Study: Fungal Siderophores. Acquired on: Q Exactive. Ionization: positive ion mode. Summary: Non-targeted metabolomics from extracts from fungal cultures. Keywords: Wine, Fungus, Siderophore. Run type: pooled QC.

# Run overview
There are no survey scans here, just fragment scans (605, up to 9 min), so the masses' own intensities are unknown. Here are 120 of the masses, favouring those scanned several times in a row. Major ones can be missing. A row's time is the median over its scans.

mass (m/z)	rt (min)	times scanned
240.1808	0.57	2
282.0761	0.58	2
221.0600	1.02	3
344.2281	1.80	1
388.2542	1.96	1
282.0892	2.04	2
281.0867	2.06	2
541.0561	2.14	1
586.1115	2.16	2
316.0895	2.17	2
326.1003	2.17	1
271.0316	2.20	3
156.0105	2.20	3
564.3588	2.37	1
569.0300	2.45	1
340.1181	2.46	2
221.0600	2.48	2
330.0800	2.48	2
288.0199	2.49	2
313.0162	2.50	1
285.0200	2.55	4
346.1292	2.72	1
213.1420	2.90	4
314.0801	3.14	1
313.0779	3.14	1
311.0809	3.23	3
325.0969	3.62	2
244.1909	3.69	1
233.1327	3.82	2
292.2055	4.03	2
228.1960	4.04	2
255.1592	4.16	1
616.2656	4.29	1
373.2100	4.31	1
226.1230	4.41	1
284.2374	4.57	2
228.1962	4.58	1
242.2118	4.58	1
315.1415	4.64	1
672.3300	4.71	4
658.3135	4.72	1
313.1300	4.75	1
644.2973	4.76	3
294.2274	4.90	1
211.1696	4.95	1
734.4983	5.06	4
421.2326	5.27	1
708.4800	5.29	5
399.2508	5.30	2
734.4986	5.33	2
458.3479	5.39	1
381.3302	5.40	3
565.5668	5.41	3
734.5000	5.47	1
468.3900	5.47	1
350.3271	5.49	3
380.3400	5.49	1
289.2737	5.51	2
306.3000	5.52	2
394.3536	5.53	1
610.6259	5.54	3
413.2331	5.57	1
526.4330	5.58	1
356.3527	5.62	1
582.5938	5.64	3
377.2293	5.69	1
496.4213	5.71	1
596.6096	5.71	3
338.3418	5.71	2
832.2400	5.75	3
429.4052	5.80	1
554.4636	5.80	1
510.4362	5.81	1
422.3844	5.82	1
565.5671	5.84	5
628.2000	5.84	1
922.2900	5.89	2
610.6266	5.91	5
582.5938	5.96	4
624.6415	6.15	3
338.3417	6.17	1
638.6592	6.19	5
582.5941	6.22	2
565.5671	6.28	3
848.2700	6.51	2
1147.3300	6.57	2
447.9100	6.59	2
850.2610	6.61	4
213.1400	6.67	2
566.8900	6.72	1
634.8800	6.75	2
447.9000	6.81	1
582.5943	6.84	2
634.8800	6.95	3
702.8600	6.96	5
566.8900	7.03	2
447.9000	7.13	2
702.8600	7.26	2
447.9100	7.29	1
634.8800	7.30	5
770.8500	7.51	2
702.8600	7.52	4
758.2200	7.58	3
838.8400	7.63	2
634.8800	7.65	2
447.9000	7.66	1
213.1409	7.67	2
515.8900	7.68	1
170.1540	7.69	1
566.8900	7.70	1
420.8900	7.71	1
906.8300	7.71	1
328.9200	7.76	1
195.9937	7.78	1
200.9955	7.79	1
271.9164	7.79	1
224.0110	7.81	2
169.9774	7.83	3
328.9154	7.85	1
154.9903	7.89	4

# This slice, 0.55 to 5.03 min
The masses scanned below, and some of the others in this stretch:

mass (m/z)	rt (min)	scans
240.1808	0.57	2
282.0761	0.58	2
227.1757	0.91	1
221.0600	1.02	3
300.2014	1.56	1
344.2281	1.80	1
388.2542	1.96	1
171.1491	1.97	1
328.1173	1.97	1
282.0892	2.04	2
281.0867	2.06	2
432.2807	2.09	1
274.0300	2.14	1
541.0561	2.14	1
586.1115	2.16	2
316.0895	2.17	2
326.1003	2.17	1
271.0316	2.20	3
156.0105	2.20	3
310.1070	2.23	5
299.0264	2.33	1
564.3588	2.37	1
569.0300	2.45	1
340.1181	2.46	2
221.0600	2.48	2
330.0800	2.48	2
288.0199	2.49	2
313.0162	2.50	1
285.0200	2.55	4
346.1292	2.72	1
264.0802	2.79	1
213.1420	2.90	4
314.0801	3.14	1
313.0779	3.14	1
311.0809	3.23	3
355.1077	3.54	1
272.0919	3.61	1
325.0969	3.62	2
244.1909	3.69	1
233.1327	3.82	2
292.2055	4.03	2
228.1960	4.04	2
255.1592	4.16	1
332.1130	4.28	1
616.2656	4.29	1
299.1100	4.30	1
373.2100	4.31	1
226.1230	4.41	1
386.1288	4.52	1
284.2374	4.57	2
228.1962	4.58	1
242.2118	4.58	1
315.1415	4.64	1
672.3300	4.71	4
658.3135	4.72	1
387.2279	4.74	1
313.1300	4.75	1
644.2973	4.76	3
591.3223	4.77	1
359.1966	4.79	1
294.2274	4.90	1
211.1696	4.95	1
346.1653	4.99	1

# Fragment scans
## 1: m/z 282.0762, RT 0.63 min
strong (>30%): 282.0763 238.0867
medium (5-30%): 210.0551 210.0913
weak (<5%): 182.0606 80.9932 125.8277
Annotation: C16H12NO4+; most likely C16H11NO4 as [M+H]+. No structure assigned.
Fragment ions:
m/z 282.0763 C16H12NO4+ (precursor)
m/z 238.0867 C15H12NO2+ loss of CO2
m/z 210.0913 C14H12NO+ loss of C2O3
m/z 210.0551 C13H8NO2+ loss of C3H4O2
m/z 182.0606 C12H8NO+ loss of C4H4O3

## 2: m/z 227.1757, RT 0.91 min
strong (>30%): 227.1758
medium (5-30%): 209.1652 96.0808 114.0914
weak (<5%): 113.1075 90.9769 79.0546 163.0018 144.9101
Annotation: Composition C12H23N2O2+; not identified further.
Fragment ions:
m/z 227.1758 C12H23N2O2+ (precursor)
m/z 209.1652 C12H21N2O+ loss of H2O
m/z 114.0914 C6H12NO+ loss of C6H11NO
m/z 113.1075 C6H13N2+ loss of C6H10O2
m/z 96.0808 C6H10N+ loss of C6H13NO2
m/z 79.0546 C6H7+ loss of C6H16N2O2

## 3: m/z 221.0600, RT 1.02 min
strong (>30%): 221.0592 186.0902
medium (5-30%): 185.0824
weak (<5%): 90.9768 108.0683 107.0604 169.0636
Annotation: C10H10ClN4+; most likely C10H9ClN4 as [M+H]+. No structure assigned.
Chance of each structure for C10H9ClN4 [M+H]+:
4-N-(6-chloropyridazin-3-yl)benzene-1,4-diamine, Nc1ccc(Nc2ccc(Cl)nn2)cc1 26%
4-N-(5-chloropyrimidin-2-yl)benzene-1,4-diamine, Nc1ccc(Nc2ncc(Cl)cn2)cc1 4%
Nc1ccc(Nc2nccc(Cl)n2)cc1 (in silico) 3%
other 67%
Fragment ions:
m/z 221.0592 C10H10ClN4+ (precursor)
m/z 186.0902 C10H10N4+•
m/z 185.0824 C10H9N4+ loss of HCl

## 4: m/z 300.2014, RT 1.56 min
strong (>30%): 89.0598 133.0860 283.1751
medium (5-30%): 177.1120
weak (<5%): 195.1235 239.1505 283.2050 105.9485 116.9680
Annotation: Hexaethylene glycol, OCCOCCOCCOCCOCCOCCO; C12H26O7, [M+NH4]+. No standard was run. Class: Organooxygen compounds.
Chance of each structure for C12H26O7 [M+NH4]+:
Hexaethylene glycol, OCCOCCOCCOCCOCCOCCO 95%
other 5%
Fragment ions:
m/z 283.1751 C12H27O7+ loss of NH3
m/z 195.1235 C8H19O5+ (*OCCOCCOCCOCCO)
m/z 133.0860 C6H13O3+ (*CCOCCOCCO)
m/z 89.0598 C4H9O2+ (*CCOCCO)

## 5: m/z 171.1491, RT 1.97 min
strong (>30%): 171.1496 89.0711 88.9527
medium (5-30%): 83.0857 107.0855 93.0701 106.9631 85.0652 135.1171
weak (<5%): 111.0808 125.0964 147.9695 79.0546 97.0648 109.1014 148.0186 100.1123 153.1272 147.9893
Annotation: C9H19N2O+; most likely C9H18N2O as [M+H]+. No structure assigned.
Fragment ions:
m/z 171.1496 C9H19N2O+ (precursor)
m/z 111.0808 C7H11O+ loss of C2H8N2
m/z 107.0855 C8H11+
m/z 93.0701 C7H9+
m/z 89.0711 C3H9N2O+ loss of C6H10
m/z 85.0652 C5H9O+ loss of C4H10N2
m/z 83.0857 C6H11+ loss of C3H8N2O

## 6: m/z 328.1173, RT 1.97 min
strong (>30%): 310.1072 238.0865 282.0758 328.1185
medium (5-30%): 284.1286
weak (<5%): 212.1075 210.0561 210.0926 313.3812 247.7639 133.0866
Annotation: C18H18NO5+; most likely C18H17NO5 as [M+H]+. No structure assigned.
Fragment ions:
m/z 328.1185 C18H18NO5+ (precursor)
m/z 310.1072 C18H16NO4+ loss of H2O
m/z 284.1286 C17H18NO3+ loss of CO2
m/z 282.0758 C16H12NO4+ loss of C2H6O
m/z 238.0865 C15H12NO2+ loss of C3H6O3

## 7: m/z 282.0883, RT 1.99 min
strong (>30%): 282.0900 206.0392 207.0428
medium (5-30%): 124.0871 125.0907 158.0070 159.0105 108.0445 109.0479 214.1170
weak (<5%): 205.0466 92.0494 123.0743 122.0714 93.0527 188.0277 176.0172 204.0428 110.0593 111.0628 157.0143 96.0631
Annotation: Fragments with one fitting formula: 124.0871 C6H10N3+, 108.0445 C6H6NO+, 92.0494 C6H6N+.

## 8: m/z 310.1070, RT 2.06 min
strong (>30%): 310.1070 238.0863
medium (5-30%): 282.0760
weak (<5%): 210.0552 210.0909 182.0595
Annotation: Ion formula probably C18H16NO4+.
Fragment ions:
m/z 310.1070 C18H16NO4+ (precursor)
m/z 282.0760 C16H12NO4+ loss of C2H4
m/z 238.0863 C15H12NO2+ loss of C3H4O2
m/z 210.0552 C13H8NO2+ loss of C5H8O2

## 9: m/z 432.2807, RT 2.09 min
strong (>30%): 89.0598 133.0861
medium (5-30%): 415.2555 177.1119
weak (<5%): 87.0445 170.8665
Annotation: [M+NH4]+ of C18H38O10, probably Nonaethylene glycol, OCCOCCOCCOCCOCCOCCOCCOCCOCCO. Class: Organooxygen compounds.
Chance of each structure for C18H38O10 [M+NH4]+:
Nonaethylene glycol, OCCOCCOCCOCCOCCOCCOCCOCCOCCO 88%
other 12%
Fragment ions:
m/z 415.2555 C18H39O10+ loss of NH3
m/z 177.1119 C8H17O4+ (*CCOCCOCCOCCO)
m/z 133.0861 C6H13O3+ (*CCOCCOCCO)
m/z 89.0598 C4H9O2+ (*CCOCCO)

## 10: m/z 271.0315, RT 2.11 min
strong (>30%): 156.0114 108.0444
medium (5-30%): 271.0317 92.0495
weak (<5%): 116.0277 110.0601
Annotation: Putatively sulfamethizole (C9H10N4O2S2, [M+H]+): c1cc(S(=O)(=O)Nc2nnc(C)s2)ccc1N. (Benzenoids > Benzene and substituted derivatives).
Fragment ions:
m/z 271.0317 C9H11N4O2S2+ (precursor)
m/z 156.0114 C6H6NO2S+ (*S(=O)(=O)c1ccc(N)cc1)
m/z 116.0277 C3H6N3S+ loss of C6H5NO2S
m/z 110.0601 C6H8NO+ loss of C3H3N3OS2
m/z 108.0444 C6H6NO+ loss of C3H5N3OS2
m/z 92.0495 C6H6N+ (*c1ccc(N)cc1)

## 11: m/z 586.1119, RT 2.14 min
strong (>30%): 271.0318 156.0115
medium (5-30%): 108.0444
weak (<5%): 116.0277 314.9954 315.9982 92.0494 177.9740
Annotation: C27H17FN7O8+ fits the precursor's mass; [M+H]+ of C27H16FN7O8. Structure not assigned.
Fragment ions:
m/z 108.0444 C6H6NO+

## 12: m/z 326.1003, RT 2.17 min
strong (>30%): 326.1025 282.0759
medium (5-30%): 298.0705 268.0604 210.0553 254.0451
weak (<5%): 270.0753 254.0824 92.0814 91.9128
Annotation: Composition C18H16NO5+; not identified further.
Fragment ions:
m/z 326.1025 C18H16NO5+ (precursor)
m/z 298.0705 C16H12NO5+ loss of C2H4
m/z 282.0759 C16H12NO4+ loss of C2H4O
m/z 270.0753 C15H12NO4+ loss of C3H4O
m/z 268.0604 C15H10NO4+ loss of C3H6O
m/z 254.0451 C14H8NO4+ loss of C4H8O
m/z 210.0553 C13H8NO2+ loss of C5H8O3

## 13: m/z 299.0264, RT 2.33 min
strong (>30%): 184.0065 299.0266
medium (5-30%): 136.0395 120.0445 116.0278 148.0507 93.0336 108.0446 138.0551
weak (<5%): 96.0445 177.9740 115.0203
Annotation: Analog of sulfamethizole (Cc1nnc(NS(=O)(=O)c2ccc(N)cc2)s1); mass difference +27.9949, +CO. Formula C10H10N4O3S2, [M+H]+. Treat the relationship as a lead only.
Fragment ions:
m/z 299.0266 C10H11N4O3S2+ (precursor)
m/z 184.0065 C7H6NO3S+ loss of C3H5N3S
m/z 177.9740 C3H4N3O2S2+ loss of C7H7NO
m/z 148.0507 C7H6N3O+ loss of C3H5NO2S2
m/z 138.0551 C7H8NO2+ loss of C3H3N3OS2
m/z 136.0395 C7H6NO2+ loss of C3H5N3OS2
m/z 120.0445 C7H6NO+ loss of C3H5N3O2S2
m/z 116.0278 C3H6N3S+ loss of C7H5NO3S
m/z 108.0446 C6H6NO+ loss of C4H5N3O2S2
m/z 96.0445 C5H6NO+
m/z 93.0336 C6H5O+

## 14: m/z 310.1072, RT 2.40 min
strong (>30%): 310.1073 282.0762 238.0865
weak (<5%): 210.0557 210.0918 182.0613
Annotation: Ion formula probably C18H16NO4+.
Fragment ions:
m/z 310.1073 C18H16NO4+ (precursor)
m/z 282.0762 C16H12NO4+ loss of C2H4
m/z 238.0865 C15H12NO2+ loss of C3H4O2
m/z 210.0918 C14H12NO+ loss of C4H4O3
m/z 210.0557 C13H8NO2+ loss of C5H8O2

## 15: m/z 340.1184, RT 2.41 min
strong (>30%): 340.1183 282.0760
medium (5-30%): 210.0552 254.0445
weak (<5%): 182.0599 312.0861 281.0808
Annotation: Ion formula probably C19H18NO5+.
Fragment ions:
m/z 340.1183 C19H18NO5+ (precursor)
m/z 312.0861 C17H14NO5+ loss of C2H4
m/z 282.0760 C16H12NO4+ loss of C3H6O
m/z 254.0445 C14H8NO4+ loss of C5H10O
m/z 210.0552 C13H8NO2+ loss of C6H10O3
m/z 182.0599 C12H8NO+ loss of C7H10O4

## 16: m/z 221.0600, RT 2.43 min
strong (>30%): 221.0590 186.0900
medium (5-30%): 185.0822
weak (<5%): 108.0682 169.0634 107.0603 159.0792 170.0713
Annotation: Ion formula probably C10H10ClN4+. A better scan would help confirm this.
Chance of each structure for C10H9ClN4 [M+H]+:
4-N-(6-chloropyridazin-3-yl)benzene-1,4-diamine, Nc1ccc(Nc2ccc(Cl)nn2)cc1 18%
4-N-(5-chloropyrimidin-2-yl)benzene-1,4-diamine, Nc1ccc(Nc2ncc(Cl)cn2)cc1 3%
other 79%
Fragment ions:
m/z 221.0590 C10H10ClN4+ (precursor)
m/z 186.0900 C10H10N4+•
m/z 185.0822 C10H9N4+ loss of HCl

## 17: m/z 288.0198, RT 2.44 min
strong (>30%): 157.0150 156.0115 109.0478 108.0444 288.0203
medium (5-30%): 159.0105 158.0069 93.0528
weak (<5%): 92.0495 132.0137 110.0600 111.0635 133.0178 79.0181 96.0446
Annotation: [M+H]+ of C10H10ClN3O3S, probably Cc1onc(NS(=O)(=O)c2ccc(N)cc2)c1Cl.
Chance of each structure for C10H10ClN3O3S [M+H]+:
Cc1onc(NS(=O)(=O)c2ccc(N)cc2)c1Cl 73%
other 27%
Fragment ions:
m/z 288.0203 C10H11ClN3O3S+ (precursor)
m/z 159.0105 C6H7O3S+ loss of C4H4ClN3
m/z 156.0115 C6H6NO2S+ (*S(=O)(=O)c1ccc(N)cc1)
m/z 108.0444 C6H6NO+ loss of C4H5ClN2O2S
m/z 92.0495 C6H6N+ (*c1ccc(N)cc1)

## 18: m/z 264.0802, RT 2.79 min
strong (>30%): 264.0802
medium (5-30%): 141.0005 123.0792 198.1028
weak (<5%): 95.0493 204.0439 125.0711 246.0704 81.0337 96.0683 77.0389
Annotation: [M+H]+ of C12H13N3O2S, probably N-(4,6-dimethylpyrimidin-2-yl)benzenesulfonamide, Cc1cc(C)nc(NS(=O)(=O)c2ccccc2)n1. Class: Benzene and substituted derivatives.
Chance of each structure for C12H13N3O2S [M+H]+:
N-(4,6-dimethylpyrimidin-2-yl)benzenesulfonamide, Cc1cc(C)nc(NS(=O)(=O)c2ccccc2)n1 75%
other 25%
Fragment ions:
m/z 264.0802 C12H14N3O2S+ (precursor)
m/z 246.0704 C12H12N3OS+ loss of H2O
m/z 198.1028 C12H12N3+ loss of H2O2S
m/z 141.0005 C6H5O2S+ (*S(=O)(=O)c1ccccc1)
m/z 125.0711 C6H9N2O+ loss of C6H5NOS
m/z 123.0792 C6H9N3+•
m/z 95.0493 C6H7O+ loss of C6H7N3OS

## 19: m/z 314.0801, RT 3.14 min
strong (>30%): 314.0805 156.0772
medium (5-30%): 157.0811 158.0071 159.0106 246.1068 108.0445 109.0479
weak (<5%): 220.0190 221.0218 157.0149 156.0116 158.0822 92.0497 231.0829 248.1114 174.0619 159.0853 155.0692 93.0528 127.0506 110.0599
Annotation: Fragments with one fitting formula: 108.0445 C6H6NO+, 92.0497 C6H6N+.

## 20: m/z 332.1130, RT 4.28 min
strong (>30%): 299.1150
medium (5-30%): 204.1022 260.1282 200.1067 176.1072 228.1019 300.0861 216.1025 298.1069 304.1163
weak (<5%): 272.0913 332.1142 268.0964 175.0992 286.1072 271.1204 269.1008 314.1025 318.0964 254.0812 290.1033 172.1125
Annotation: C17H18NO6+; most likely C17H17NO6 as [M+H]+. No structure assigned.

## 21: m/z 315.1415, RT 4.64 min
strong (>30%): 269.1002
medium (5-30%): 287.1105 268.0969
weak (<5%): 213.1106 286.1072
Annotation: Neutral losses: C2H4 to 287.1105, C2H6O to 269.1002. Tentative formulas, best first: C19H23O2S+ 0.29; C13H24NaO7+ 0.23.

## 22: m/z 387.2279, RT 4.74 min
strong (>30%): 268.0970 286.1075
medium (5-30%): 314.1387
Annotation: Ion formula probably C22H31N2O4+. Much of the strong signal is not assigned to this ion.

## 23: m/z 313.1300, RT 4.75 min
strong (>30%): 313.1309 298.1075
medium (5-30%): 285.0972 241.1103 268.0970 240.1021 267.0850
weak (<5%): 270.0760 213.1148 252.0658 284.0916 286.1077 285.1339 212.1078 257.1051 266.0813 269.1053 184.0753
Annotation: Tentative formulas, best first: C16H17N4O3+ 0.79. The first would be C16H16N4O3 as [M+H]+. Assuming C16H17N4O3+: assigned ions: 285.1339 C15H17N4O2+, 285.0972 C14H13N4O3+, 252.0658 C15H10NO3+, 240.1021 C15H14NO2+, 212.1078 C14H14NO+.

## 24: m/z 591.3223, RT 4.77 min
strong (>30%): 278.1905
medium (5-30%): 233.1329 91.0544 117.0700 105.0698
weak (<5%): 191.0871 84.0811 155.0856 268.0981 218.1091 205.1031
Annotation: Ion formula probably C38H43N2O4+.
Fragment ions:
m/z 278.1905 C20H24N+
m/z 233.1329 C18H17+
m/z 117.0700 C9H9+
m/z 105.0698 C8H9+
m/z 91.0544 C7H7+

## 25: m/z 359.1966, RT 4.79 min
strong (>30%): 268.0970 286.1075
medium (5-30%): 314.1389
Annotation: Ion formula probably C20H27N2O4+. Much of the strong signal is not assigned to this ion.

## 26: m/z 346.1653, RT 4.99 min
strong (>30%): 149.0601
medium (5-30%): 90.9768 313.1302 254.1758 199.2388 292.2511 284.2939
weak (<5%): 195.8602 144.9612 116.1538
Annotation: Tentative formulas, best first: C19H24NO5+ 0.54.

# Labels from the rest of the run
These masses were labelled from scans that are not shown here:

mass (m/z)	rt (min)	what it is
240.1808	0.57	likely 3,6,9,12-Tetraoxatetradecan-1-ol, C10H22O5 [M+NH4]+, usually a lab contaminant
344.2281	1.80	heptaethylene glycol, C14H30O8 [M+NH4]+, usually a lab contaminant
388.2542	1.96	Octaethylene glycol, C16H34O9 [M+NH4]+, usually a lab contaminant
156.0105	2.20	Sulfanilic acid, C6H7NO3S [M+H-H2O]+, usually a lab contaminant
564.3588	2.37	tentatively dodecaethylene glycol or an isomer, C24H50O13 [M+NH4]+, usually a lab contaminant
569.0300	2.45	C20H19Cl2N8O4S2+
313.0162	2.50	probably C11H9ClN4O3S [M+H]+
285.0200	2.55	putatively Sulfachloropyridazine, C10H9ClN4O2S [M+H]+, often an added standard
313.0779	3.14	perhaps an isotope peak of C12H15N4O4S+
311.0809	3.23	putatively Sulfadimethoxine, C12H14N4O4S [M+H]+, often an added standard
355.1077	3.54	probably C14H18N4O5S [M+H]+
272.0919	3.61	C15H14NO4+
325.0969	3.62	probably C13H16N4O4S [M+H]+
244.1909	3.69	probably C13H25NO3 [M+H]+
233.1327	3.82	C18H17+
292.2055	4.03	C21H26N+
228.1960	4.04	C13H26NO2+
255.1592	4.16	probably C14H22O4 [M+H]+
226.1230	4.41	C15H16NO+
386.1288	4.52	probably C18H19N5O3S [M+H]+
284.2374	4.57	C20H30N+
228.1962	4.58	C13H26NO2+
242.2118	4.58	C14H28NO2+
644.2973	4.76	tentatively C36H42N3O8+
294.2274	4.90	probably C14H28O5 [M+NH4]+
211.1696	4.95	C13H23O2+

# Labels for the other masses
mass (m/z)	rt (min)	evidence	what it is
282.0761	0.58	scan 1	probably C16H11NO4 [M+H]+
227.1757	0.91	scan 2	C12H23N2O2+
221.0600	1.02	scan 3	probably C10H9ClN4 [M+H]+
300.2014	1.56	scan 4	Hexaethylene glycol, C12H26O7 [M+NH4]+, usually a lab contaminant
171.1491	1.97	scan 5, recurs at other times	probably C9H18N2O [M+H]+ (perhaps background, or a peak's tail)
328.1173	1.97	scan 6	probably C18H17NO5 [M+H]+
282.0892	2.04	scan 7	unassigned
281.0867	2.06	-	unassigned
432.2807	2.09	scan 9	likely Nonaethylene glycol, C18H38O10 [M+NH4]+, usually a lab contaminant
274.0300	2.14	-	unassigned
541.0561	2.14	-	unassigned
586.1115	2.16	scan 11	probably C27H16FN7O8 [M+H]+
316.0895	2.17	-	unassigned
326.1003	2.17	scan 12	C18H16NO5+
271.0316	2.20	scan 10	putatively sulfamethizole, C9H10N4O2S2 [M+H]+, often an added standard
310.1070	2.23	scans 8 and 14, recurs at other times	tentatively C18H16NO4+ (perhaps background, or a peak's tail)
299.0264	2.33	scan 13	probably C10H10N4O3S2 [M+H]+
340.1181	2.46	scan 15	tentatively C19H18NO5+
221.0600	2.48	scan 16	tentatively C10H10ClN4+
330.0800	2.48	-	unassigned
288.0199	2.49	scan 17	likely Cc1onc(NS(=O)(=O)c2ccc(N)cc2)c1Cl, C10H10ClN3O3S [M+H]+, often an added standard
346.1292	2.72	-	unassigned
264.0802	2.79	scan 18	likely N-(4,6-dimethylpyrimidin-2-yl)benzenesulfonamide, C12H13N3O2S [M+H]+, often an added standard
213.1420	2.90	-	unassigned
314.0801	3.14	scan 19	unassigned
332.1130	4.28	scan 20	probably C17H17NO6 [M+H]+
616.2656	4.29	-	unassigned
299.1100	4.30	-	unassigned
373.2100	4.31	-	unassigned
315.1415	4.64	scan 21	unassigned
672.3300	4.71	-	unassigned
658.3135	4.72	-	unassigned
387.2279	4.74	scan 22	tentatively C22H31N2O4+ (the spectrum may be mixed)
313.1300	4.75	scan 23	unassigned
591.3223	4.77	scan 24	tentatively C38H43N2O4+
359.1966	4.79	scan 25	tentatively C20H27N2O4+ (the spectrum may be mixed)
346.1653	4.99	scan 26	unassigned